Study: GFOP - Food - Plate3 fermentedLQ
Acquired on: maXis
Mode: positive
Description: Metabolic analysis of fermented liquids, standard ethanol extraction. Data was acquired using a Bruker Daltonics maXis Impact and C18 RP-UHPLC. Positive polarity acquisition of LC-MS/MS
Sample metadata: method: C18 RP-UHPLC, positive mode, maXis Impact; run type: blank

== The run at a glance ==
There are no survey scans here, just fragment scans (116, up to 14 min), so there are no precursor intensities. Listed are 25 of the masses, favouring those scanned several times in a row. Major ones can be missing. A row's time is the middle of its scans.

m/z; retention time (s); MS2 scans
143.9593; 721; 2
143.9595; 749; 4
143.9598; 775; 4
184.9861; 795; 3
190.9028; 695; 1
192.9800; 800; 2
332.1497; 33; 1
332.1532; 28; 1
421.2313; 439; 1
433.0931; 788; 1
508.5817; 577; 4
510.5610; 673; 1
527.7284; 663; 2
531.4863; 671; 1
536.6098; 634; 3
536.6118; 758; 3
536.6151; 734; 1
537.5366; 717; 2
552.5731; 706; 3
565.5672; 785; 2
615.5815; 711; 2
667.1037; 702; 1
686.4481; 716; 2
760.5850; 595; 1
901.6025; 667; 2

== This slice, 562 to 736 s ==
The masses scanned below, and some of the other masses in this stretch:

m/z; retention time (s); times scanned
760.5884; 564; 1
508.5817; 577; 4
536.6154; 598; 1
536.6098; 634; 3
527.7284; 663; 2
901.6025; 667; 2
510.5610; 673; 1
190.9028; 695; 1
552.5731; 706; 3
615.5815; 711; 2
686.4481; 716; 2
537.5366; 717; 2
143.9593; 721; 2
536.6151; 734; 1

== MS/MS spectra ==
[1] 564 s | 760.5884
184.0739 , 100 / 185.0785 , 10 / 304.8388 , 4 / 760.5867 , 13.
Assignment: C42H83NO8P+; most likely C42H82NO8P as [M+H]+. No structure assigned. (p = 0.91). Class: Glycerophospholipids.
Peaks:
- 184.0739 C5H15NO4P+
- 760.5867 C42H83NO8P+ (precursor)

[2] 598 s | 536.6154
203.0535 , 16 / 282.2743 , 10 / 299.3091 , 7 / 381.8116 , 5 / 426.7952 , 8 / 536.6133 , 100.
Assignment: Tentative composition C37H78N+.

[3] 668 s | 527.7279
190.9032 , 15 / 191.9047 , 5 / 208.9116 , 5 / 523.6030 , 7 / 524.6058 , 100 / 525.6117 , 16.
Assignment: Likely inorganic or metal-containing ion. (p = 0.80)

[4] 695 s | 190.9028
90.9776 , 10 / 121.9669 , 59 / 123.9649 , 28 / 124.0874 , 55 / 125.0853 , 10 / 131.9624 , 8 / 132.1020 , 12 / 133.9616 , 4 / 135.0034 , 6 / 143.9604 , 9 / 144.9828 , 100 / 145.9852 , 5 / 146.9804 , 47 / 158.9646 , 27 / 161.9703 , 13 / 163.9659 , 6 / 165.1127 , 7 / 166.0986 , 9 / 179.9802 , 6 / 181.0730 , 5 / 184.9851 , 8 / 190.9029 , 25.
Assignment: Likely inorganic or metal-containing ion. (p = 0.80)

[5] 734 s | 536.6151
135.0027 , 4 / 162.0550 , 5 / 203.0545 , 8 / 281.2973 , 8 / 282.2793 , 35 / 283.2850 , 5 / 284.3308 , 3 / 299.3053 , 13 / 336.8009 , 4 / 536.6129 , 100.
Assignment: Tentative composition C37H78N+.

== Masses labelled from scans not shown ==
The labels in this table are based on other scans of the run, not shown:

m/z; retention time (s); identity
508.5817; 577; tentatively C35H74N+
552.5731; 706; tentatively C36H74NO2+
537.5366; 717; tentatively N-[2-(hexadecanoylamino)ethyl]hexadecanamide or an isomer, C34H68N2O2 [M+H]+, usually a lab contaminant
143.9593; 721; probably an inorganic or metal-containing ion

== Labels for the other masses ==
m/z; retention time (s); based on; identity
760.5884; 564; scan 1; probably C42H82NO8P [M+H]+
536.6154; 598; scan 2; tentatively C37H78N+
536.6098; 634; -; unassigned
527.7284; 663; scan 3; probably an inorganic or metal-containing ion
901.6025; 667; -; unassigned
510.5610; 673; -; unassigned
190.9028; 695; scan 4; probably an inorganic or metal-containing ion
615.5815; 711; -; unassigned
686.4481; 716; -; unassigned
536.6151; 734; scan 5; tentatively C37H78N+